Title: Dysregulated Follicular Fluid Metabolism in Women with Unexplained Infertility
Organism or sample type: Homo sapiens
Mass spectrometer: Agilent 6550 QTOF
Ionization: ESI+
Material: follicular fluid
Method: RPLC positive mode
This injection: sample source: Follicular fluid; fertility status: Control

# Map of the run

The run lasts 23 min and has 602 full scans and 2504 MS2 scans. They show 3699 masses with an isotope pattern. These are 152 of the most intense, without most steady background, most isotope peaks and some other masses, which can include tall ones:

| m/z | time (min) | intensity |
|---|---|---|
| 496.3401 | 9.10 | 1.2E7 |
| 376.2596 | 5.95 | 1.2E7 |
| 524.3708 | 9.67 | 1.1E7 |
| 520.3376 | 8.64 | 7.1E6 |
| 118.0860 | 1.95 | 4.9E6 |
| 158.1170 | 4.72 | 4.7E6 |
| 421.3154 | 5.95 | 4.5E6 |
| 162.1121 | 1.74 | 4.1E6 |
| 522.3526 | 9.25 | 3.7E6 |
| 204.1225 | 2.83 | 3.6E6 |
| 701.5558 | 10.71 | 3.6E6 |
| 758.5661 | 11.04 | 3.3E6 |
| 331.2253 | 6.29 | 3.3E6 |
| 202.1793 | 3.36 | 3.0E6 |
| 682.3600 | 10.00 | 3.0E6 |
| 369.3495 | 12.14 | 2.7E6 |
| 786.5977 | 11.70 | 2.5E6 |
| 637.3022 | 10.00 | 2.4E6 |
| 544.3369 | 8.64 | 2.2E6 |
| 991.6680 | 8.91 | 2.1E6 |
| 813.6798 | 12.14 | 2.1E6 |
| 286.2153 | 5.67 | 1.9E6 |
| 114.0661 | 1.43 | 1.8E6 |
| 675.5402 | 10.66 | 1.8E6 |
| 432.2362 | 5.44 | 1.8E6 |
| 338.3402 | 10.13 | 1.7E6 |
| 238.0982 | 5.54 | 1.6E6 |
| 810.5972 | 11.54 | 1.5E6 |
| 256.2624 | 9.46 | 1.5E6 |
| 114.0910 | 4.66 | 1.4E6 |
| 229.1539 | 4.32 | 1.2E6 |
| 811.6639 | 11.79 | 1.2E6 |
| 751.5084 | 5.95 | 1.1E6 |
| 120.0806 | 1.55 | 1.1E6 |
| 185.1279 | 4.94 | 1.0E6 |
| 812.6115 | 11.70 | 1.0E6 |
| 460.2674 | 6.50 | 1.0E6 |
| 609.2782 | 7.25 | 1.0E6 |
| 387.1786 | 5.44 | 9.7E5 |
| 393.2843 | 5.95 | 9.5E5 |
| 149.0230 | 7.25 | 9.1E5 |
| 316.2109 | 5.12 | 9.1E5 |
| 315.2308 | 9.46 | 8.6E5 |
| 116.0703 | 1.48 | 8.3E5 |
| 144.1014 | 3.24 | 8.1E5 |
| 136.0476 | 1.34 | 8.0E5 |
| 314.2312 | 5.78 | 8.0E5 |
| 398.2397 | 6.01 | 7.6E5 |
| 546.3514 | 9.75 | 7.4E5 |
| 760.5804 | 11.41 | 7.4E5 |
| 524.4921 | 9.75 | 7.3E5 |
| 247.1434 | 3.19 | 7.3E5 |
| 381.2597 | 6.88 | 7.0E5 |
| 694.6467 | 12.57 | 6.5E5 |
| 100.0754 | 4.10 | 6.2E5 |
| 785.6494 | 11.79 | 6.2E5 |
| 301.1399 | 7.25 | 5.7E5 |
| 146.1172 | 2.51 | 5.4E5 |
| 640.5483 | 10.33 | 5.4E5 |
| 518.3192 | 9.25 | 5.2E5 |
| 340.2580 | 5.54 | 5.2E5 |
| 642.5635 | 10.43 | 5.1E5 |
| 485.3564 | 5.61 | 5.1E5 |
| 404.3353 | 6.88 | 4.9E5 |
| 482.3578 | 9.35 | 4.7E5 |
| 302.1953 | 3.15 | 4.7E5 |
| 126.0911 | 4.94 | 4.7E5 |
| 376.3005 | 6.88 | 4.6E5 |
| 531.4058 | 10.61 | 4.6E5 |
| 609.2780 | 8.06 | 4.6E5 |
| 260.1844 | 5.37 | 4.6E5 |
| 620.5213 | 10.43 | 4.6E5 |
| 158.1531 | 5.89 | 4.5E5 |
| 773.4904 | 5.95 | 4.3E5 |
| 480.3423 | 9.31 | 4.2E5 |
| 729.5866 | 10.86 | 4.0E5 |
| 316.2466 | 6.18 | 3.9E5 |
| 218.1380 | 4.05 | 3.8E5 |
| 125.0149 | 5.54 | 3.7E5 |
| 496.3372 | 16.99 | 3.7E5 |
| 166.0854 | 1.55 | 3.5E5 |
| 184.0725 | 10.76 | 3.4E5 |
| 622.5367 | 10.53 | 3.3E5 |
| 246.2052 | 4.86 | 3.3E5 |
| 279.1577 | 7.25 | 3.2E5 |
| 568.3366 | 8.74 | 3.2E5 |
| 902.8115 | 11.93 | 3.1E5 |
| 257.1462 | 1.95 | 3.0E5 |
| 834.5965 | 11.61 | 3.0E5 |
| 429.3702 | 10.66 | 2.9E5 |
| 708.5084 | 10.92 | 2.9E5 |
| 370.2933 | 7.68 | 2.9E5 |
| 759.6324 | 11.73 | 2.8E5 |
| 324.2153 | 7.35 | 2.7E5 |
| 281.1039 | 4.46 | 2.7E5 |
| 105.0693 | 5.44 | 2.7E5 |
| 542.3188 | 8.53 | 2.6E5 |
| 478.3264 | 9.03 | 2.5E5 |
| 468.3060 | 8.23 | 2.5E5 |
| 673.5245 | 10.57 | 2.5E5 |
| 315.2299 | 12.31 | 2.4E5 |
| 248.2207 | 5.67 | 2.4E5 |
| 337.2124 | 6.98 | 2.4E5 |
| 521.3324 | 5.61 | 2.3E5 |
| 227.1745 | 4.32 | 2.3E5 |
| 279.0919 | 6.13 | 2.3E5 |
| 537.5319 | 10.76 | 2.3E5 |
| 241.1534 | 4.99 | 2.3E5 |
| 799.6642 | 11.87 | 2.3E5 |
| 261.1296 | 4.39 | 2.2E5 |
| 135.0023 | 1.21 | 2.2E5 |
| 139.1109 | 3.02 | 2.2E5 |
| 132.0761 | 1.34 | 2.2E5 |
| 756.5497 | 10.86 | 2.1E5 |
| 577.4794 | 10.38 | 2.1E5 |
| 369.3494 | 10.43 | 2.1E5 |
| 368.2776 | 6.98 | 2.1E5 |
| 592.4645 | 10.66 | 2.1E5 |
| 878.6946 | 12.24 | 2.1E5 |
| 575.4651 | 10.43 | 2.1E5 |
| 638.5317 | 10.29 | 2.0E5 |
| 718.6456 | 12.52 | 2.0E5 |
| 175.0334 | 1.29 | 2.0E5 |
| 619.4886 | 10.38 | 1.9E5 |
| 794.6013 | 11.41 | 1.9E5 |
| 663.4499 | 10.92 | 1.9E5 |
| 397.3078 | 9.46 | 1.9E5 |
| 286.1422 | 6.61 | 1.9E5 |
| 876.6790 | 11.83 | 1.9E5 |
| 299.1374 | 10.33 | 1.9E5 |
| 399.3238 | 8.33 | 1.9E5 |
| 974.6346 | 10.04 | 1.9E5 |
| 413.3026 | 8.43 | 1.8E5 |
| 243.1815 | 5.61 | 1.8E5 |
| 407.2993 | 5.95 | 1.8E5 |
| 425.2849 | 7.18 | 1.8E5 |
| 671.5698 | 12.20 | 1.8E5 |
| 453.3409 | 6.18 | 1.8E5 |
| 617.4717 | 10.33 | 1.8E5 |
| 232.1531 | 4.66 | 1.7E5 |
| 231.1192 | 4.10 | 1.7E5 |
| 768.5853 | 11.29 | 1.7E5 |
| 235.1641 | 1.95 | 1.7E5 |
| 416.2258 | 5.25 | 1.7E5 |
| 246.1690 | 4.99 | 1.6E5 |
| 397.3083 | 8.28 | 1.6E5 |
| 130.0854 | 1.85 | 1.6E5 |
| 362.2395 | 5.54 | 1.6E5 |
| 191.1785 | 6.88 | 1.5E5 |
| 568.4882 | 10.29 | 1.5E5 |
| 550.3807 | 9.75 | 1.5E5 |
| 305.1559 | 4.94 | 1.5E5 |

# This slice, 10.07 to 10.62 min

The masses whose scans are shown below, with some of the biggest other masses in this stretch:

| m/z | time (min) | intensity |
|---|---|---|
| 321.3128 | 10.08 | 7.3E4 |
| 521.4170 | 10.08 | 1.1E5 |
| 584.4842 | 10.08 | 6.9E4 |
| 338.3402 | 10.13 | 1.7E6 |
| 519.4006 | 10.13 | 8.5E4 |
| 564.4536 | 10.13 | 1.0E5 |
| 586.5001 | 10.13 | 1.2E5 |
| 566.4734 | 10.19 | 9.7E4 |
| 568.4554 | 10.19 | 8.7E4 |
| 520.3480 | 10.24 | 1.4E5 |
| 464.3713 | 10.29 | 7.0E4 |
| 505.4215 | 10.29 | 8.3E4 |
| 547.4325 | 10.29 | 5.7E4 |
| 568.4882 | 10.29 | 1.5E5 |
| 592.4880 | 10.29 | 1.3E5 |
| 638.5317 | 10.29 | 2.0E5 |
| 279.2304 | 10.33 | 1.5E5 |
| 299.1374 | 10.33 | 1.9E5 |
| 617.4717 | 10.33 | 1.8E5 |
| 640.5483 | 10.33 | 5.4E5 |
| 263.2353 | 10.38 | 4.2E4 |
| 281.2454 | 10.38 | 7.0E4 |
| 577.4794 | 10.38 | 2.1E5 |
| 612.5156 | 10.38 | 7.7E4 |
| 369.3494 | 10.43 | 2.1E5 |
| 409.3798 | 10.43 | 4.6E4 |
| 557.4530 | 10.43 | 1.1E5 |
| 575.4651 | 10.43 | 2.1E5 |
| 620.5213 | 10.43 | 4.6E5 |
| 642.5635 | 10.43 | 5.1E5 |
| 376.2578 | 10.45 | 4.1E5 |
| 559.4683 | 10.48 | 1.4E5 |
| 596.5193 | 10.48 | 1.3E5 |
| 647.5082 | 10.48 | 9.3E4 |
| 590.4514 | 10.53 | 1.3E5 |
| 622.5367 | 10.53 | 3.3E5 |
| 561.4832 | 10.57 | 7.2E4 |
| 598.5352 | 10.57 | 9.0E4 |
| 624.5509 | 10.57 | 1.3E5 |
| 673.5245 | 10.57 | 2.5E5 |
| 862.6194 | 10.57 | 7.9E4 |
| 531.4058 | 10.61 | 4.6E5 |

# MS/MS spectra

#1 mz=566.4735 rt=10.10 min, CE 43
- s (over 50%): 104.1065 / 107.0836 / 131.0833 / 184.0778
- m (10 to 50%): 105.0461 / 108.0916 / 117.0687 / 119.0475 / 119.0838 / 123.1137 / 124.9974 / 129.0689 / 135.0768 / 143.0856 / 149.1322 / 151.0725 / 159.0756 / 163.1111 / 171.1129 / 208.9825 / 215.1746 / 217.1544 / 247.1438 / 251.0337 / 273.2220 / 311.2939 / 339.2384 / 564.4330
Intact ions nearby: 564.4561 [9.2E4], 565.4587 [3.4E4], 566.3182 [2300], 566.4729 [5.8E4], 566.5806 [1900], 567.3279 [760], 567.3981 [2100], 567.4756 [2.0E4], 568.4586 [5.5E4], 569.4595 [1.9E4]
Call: Small ions: 163.1111 C11H15O+, 159.0756 C6H11N2O3+, 149.1322 C11H17+, 129.0689 C10H9+, 117.0687 C9H9+, 104.1065 C5H14NO+.

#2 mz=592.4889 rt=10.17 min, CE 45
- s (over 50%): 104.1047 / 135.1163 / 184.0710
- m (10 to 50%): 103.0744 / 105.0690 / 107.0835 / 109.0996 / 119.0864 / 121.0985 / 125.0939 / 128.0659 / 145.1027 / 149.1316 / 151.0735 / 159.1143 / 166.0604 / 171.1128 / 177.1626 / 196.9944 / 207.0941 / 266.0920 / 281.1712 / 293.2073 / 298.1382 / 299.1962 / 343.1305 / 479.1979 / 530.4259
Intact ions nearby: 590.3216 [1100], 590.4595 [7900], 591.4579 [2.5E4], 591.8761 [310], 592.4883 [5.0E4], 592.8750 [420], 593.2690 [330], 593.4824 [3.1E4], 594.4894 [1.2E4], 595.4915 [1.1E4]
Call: Small ions: 149.1316 C11H17+, 135.1163 C10H15+, 105.0690 C8H9+.

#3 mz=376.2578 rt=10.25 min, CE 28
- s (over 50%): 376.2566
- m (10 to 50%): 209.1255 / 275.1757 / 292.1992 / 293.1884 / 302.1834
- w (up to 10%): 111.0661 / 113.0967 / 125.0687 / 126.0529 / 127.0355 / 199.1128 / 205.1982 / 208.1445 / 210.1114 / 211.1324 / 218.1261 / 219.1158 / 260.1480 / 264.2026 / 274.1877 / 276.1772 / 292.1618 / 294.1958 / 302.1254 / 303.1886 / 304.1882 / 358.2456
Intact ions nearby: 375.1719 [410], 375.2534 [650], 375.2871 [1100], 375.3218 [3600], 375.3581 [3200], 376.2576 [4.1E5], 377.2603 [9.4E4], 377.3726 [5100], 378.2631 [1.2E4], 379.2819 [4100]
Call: Tentatively CC(C)(C)C(=O)Nc1cc(NC(=O)C(C)(C)C)cc(NC(=O)C(C)(C)C)c1 (C21H33N3O3, [M+H]+).

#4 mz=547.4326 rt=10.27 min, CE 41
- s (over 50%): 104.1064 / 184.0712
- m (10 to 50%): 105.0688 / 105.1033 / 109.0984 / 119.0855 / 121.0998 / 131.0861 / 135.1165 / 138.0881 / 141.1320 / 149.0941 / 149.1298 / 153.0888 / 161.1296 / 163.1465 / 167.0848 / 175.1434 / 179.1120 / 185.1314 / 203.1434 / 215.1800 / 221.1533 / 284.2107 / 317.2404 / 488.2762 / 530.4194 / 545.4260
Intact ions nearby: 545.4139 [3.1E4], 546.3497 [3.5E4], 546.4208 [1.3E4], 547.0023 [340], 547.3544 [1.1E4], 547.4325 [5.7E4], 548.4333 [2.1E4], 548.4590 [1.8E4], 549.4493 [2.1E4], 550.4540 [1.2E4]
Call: Small ions: 163.1465 C12H19+, 135.1165 C10H15+, 121.0998 C9H13+, 119.0855 C9H11+, 105.0688 C8H9+, 104.1064 C5H14NO+.

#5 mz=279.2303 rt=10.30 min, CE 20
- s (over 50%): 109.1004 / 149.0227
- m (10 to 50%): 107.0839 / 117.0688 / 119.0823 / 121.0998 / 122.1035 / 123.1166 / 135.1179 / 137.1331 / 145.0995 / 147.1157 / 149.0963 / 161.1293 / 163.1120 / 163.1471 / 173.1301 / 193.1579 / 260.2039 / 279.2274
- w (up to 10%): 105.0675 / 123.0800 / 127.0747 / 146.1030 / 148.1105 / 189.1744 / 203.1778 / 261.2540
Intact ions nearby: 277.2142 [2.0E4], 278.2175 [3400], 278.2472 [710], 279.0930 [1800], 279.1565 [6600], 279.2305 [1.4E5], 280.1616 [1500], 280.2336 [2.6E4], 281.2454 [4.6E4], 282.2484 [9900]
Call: The ion is C18H31O2+. This scan alone may not settle the call.
Fragment ions:
279.2274 C18H31O2+ precursor
203.1778 C15H23+ loss of C3H8O2
193.1579 C13H21O+ loss of C5H10O
163.1471 C12H19+
147.1157 C11H15+
145.0995 C11H13+
127.0747 C7H11O2+
123.1166 C9H15+
123.0800 C8H11O+
121.0998 C9H13+
117.0688 C9H9+
109.1004 C8H13+
107.0839 C8H11+

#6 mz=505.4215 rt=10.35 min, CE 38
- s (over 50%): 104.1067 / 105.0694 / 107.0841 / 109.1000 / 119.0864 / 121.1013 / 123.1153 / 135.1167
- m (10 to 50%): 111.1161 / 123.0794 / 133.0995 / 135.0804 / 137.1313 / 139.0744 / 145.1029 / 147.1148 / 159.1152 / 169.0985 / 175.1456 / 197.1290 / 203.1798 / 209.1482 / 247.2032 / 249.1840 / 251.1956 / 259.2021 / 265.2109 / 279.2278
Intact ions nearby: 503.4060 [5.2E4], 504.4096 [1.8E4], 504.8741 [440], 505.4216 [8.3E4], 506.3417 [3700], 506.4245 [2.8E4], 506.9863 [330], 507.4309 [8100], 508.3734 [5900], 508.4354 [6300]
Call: Tentative composition C32H57O4+. This scan alone may not settle the call.

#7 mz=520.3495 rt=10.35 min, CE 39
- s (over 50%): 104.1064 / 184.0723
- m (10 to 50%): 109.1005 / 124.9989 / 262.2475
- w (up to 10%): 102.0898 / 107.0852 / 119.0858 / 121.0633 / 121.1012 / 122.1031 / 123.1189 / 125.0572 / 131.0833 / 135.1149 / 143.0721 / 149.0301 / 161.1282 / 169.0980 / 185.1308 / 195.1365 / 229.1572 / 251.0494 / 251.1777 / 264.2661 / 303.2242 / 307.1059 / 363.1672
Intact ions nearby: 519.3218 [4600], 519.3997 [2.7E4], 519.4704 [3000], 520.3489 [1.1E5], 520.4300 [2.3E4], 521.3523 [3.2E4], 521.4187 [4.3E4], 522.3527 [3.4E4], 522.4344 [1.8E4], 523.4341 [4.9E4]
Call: Small ions: 109.1005 C8H13+, 104.1064 C5H14NO+.

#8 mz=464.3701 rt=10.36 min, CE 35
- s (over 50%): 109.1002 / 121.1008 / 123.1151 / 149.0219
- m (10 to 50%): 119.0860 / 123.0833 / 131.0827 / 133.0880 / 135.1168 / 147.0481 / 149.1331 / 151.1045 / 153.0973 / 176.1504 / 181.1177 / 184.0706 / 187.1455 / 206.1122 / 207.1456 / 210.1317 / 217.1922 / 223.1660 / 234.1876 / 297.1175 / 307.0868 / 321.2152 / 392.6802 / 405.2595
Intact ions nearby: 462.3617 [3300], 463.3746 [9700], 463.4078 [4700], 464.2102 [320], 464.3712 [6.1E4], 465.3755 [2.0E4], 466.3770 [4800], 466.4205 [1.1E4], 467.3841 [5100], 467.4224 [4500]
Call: Tentative composition C28H50NO4+. This scan alone may not settle the call. Much of the strong signal is not assigned to this ion.

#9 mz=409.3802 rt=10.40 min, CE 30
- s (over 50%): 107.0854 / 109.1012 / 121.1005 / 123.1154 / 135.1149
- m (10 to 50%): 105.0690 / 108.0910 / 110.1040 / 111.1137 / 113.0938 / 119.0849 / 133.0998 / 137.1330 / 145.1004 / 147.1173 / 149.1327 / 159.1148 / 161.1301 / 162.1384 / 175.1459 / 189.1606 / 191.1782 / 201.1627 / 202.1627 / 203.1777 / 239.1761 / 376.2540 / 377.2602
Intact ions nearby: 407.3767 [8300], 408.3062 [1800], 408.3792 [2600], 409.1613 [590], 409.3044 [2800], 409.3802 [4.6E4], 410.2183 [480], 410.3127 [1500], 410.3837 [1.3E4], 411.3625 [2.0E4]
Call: Tentative composition C30H49+. This scan alone may not settle the call.

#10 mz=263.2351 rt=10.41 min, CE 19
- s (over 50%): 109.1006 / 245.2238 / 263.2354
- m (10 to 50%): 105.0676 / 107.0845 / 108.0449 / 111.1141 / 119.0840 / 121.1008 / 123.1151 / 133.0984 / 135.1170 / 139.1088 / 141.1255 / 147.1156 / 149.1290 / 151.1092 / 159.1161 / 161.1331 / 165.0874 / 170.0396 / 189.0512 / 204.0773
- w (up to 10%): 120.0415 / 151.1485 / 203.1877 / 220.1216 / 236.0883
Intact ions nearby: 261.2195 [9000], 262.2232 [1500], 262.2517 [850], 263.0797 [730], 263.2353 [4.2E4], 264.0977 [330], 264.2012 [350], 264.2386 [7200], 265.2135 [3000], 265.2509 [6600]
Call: The ion is C18H31O+. Another ion of the same compound would help confirm this.
Fragment ions:
263.2354 C18H31O+ precursor
245.2238 C18H29+ loss of H2O
147.1156 C11H15+
135.1170 C10H15+
123.1151 C9H15+
121.1008 C9H13+
119.0840 C9H11+
109.1006 C8H13+
107.0845 C8H11+

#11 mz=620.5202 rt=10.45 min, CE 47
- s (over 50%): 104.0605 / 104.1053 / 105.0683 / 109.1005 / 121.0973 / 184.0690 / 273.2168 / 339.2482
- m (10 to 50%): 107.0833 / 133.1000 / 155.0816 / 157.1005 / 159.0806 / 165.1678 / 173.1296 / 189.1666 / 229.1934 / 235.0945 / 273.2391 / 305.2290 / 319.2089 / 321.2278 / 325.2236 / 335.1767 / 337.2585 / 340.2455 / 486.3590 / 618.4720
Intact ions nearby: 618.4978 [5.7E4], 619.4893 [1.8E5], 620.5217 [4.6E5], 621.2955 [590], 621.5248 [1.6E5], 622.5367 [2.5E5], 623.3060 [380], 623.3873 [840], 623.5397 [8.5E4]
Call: Small ions: 157.1005 C12H13+, 133.1000 C10H13+, 109.1005 C8H13+.

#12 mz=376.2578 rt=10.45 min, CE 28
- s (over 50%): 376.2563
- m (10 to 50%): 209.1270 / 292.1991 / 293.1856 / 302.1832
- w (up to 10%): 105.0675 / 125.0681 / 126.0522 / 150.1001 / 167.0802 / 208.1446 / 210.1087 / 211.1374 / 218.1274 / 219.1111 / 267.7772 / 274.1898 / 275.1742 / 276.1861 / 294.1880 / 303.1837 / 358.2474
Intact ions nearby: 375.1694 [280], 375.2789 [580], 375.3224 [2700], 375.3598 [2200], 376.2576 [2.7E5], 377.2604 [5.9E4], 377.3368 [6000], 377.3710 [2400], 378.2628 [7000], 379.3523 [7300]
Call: The ion is C21H34N3O3+.
Fragment ions:
376.2563 C21H34N3O3+ precursor
302.1832 C17H24N3O2+ loss of C4H10O
293.1856 C16H25N2O3+ loss of C5H9N
292.1991 C16H26N3O2+ loss of C5H8O
275.1742 C16H23N2O2+
274.1898 C16H24N3O+
219.1111 C12H15N2O2+
218.1274 C12H16N3O+
209.1270 C11H17N2O2+
208.1446 C13H20O2+•
167.0802 C8H11N2O2+

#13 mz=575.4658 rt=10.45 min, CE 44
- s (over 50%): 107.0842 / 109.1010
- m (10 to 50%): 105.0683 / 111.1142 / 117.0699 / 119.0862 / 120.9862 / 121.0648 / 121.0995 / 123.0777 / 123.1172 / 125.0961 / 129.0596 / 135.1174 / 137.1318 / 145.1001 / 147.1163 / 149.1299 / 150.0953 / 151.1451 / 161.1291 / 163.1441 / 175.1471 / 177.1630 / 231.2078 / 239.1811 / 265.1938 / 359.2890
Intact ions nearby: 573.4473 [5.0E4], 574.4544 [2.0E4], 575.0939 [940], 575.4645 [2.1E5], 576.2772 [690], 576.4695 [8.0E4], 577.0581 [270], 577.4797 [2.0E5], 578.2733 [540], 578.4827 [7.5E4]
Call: Small ions: 147.1163 C11H15+, 145.1001 C11H13+, 137.1318 C10H17+, 125.0961 C8H13O+, 121.0648 C8H9O+, 117.0699 C9H9+, 109.1010 C8H13+, 107.0842 C8H11+.

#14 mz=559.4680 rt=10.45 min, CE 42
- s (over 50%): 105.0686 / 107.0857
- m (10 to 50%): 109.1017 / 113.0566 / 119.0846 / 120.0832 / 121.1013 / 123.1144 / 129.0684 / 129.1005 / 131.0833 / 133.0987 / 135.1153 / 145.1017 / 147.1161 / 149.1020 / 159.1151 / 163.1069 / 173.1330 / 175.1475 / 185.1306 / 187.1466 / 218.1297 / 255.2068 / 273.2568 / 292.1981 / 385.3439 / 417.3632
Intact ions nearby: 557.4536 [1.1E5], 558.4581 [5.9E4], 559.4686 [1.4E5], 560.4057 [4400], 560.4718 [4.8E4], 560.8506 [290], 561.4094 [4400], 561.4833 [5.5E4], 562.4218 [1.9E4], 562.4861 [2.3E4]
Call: Small ions: 163.1069 C6H15N2O3+, 159.1151 C12H15+, 147.1161 C11H15+, 135.1153 C10H15+, 129.0684 C10H9+, 119.0846 C9H11+, 105.0686 C8H9+.

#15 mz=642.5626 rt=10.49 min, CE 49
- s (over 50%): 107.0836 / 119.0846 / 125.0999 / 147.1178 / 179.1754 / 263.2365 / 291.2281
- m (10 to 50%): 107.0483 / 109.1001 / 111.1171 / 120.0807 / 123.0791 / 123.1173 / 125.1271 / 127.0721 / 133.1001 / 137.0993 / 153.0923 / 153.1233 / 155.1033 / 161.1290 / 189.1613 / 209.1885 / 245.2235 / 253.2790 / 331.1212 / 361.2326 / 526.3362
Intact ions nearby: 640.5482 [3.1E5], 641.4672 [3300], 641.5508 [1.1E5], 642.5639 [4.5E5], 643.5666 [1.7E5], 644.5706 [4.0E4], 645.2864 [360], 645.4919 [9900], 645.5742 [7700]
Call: Tentative composition C38H76NO6+. Much of the strong signal is not assigned to this ion.

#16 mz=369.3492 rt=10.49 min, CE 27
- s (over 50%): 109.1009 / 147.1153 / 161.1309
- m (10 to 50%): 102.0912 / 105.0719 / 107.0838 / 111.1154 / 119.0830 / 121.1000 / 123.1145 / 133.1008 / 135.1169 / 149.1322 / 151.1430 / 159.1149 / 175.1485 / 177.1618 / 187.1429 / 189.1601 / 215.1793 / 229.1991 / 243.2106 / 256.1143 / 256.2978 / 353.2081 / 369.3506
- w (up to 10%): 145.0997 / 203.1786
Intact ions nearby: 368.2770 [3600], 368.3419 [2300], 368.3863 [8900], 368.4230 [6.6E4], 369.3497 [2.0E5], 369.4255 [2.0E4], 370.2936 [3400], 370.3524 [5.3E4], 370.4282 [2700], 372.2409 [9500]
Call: The ion is C27H45+. This scan alone may not settle the call.
Fragment ions:
369.3506 C27H45+ precursor
203.1786 C15H23+
177.1618 C13H21+
161.1309 C12H17+
159.1149 C12H15+
149.1322 C11H17+
147.1153 C11H15+
145.0997 C11H13+
135.1169 C10H15+
133.1008 C10H13+
121.1000 C9H13+
111.1154 C8H15+
109.1009 C8H13+

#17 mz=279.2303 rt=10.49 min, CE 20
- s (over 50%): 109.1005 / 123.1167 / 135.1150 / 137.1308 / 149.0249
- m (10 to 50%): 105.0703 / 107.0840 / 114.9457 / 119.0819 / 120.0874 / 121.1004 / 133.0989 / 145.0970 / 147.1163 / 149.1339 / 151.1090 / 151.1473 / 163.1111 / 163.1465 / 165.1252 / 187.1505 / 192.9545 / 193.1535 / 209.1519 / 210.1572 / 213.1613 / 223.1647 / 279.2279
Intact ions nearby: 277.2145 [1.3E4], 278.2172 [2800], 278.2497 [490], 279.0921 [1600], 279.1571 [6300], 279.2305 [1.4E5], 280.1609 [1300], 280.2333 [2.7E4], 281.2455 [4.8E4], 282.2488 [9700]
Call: The ion is C18H31O2+. This scan alone may not settle the call.

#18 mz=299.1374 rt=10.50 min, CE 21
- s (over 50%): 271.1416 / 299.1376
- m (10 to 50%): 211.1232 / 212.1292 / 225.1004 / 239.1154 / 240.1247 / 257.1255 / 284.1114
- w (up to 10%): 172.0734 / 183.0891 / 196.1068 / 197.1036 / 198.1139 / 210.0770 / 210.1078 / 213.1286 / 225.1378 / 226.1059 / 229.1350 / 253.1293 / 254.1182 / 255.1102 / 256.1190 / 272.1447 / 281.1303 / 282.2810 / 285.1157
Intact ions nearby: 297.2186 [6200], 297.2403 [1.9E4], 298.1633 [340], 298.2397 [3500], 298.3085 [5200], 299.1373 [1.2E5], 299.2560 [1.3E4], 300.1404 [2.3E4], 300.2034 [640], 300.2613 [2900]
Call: Ion C17H19N2O3+, likely [M+H]+ of C17H18N2O3; structure open.
Fragment ions:
299.1376 C17H19N2O3+ precursor
271.1416 C16H19N2O2+ loss of CO
255.1102 C15H15N2O2+ loss of C2H4O
240.1247 C15H16N2O+•
239.1154 C15H15N2O+ loss of C2H4O2
225.1378 C15H17N2+ loss of C2H2O3
225.1004 C14H13N2O+ loss of C3H6O2
212.1292 C14H16N2+•

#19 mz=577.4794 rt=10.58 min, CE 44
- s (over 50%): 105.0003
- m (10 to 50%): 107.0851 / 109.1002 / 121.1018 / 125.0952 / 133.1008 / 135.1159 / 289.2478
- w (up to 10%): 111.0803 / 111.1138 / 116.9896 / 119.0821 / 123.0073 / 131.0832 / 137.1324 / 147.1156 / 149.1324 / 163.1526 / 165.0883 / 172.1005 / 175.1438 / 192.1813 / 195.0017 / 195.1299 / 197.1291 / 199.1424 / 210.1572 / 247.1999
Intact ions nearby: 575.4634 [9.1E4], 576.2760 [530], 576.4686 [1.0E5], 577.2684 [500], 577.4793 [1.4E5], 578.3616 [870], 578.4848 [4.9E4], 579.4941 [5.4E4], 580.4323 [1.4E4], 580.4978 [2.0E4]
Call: Tentative composition C36H65O5+. Much of the strong signal is not assigned to this ion.

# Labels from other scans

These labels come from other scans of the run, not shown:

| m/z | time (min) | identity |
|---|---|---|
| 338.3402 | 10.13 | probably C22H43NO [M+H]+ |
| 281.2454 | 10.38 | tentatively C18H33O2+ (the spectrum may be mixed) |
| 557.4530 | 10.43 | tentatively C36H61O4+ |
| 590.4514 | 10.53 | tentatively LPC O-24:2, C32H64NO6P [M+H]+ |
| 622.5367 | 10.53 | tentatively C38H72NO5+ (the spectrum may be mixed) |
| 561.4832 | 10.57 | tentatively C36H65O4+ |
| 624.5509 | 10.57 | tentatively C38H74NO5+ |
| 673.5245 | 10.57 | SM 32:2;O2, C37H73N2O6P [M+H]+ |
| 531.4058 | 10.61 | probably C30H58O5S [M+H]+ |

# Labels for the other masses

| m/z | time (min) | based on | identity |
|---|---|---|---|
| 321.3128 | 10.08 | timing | probably [M+H-NH3]+ of the molecule that gives 338.3402 (C22H43NO) |
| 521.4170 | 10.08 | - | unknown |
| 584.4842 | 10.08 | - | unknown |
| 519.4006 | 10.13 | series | probably a PEG-type polymer or detergent, one of a series with steps of C2H4O |
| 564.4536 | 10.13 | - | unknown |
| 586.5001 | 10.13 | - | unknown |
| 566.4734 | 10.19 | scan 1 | unknown |
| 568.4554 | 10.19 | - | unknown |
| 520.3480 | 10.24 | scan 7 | unknown |
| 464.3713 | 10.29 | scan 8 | tentatively C28H50NO4+ (the spectrum may be mixed) |
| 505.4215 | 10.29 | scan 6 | tentatively C32H57O4+ |
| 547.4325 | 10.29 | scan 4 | unknown |
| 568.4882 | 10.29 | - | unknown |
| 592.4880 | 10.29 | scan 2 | unknown |
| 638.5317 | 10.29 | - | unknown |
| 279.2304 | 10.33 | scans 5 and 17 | probably C18H31O2+ |
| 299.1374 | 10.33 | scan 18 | probably C17H18N2O3 [M+H]+ |
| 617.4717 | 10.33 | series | probably a PEG-type polymer or detergent, one of a series with steps of C2H4O |
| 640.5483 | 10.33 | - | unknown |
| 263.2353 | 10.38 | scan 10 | probably C18H31O+ |
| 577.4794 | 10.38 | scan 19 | tentatively C36H65O5+ (the spectrum may be mixed) |
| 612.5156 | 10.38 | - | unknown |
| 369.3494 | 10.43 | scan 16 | probably C27H45+ |
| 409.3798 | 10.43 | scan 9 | tentatively C30H49+ |
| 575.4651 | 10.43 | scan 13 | unknown |
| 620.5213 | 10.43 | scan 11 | unknown |
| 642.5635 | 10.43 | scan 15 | tentatively C38H76NO6+ (the spectrum may be mixed) |
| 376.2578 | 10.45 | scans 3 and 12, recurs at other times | tentatively CC(C)(C)C(=O)Nc1cc(NC(=O)C(C)(C)C)cc(NC(=O)C(C)(C)C)c1, C21H33N3O3 [M+H]+, usually a lab contaminant (perhaps background, or a peak's tail) |
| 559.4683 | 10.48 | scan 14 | unknown |
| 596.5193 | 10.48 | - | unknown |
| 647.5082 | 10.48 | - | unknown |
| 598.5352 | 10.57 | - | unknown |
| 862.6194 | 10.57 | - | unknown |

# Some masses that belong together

- At 10.13 min, 2 masses probably come from one molecule, C22H43NO: 338.3402 [M+H]+ and 321.3128 [M+H-NH3]+.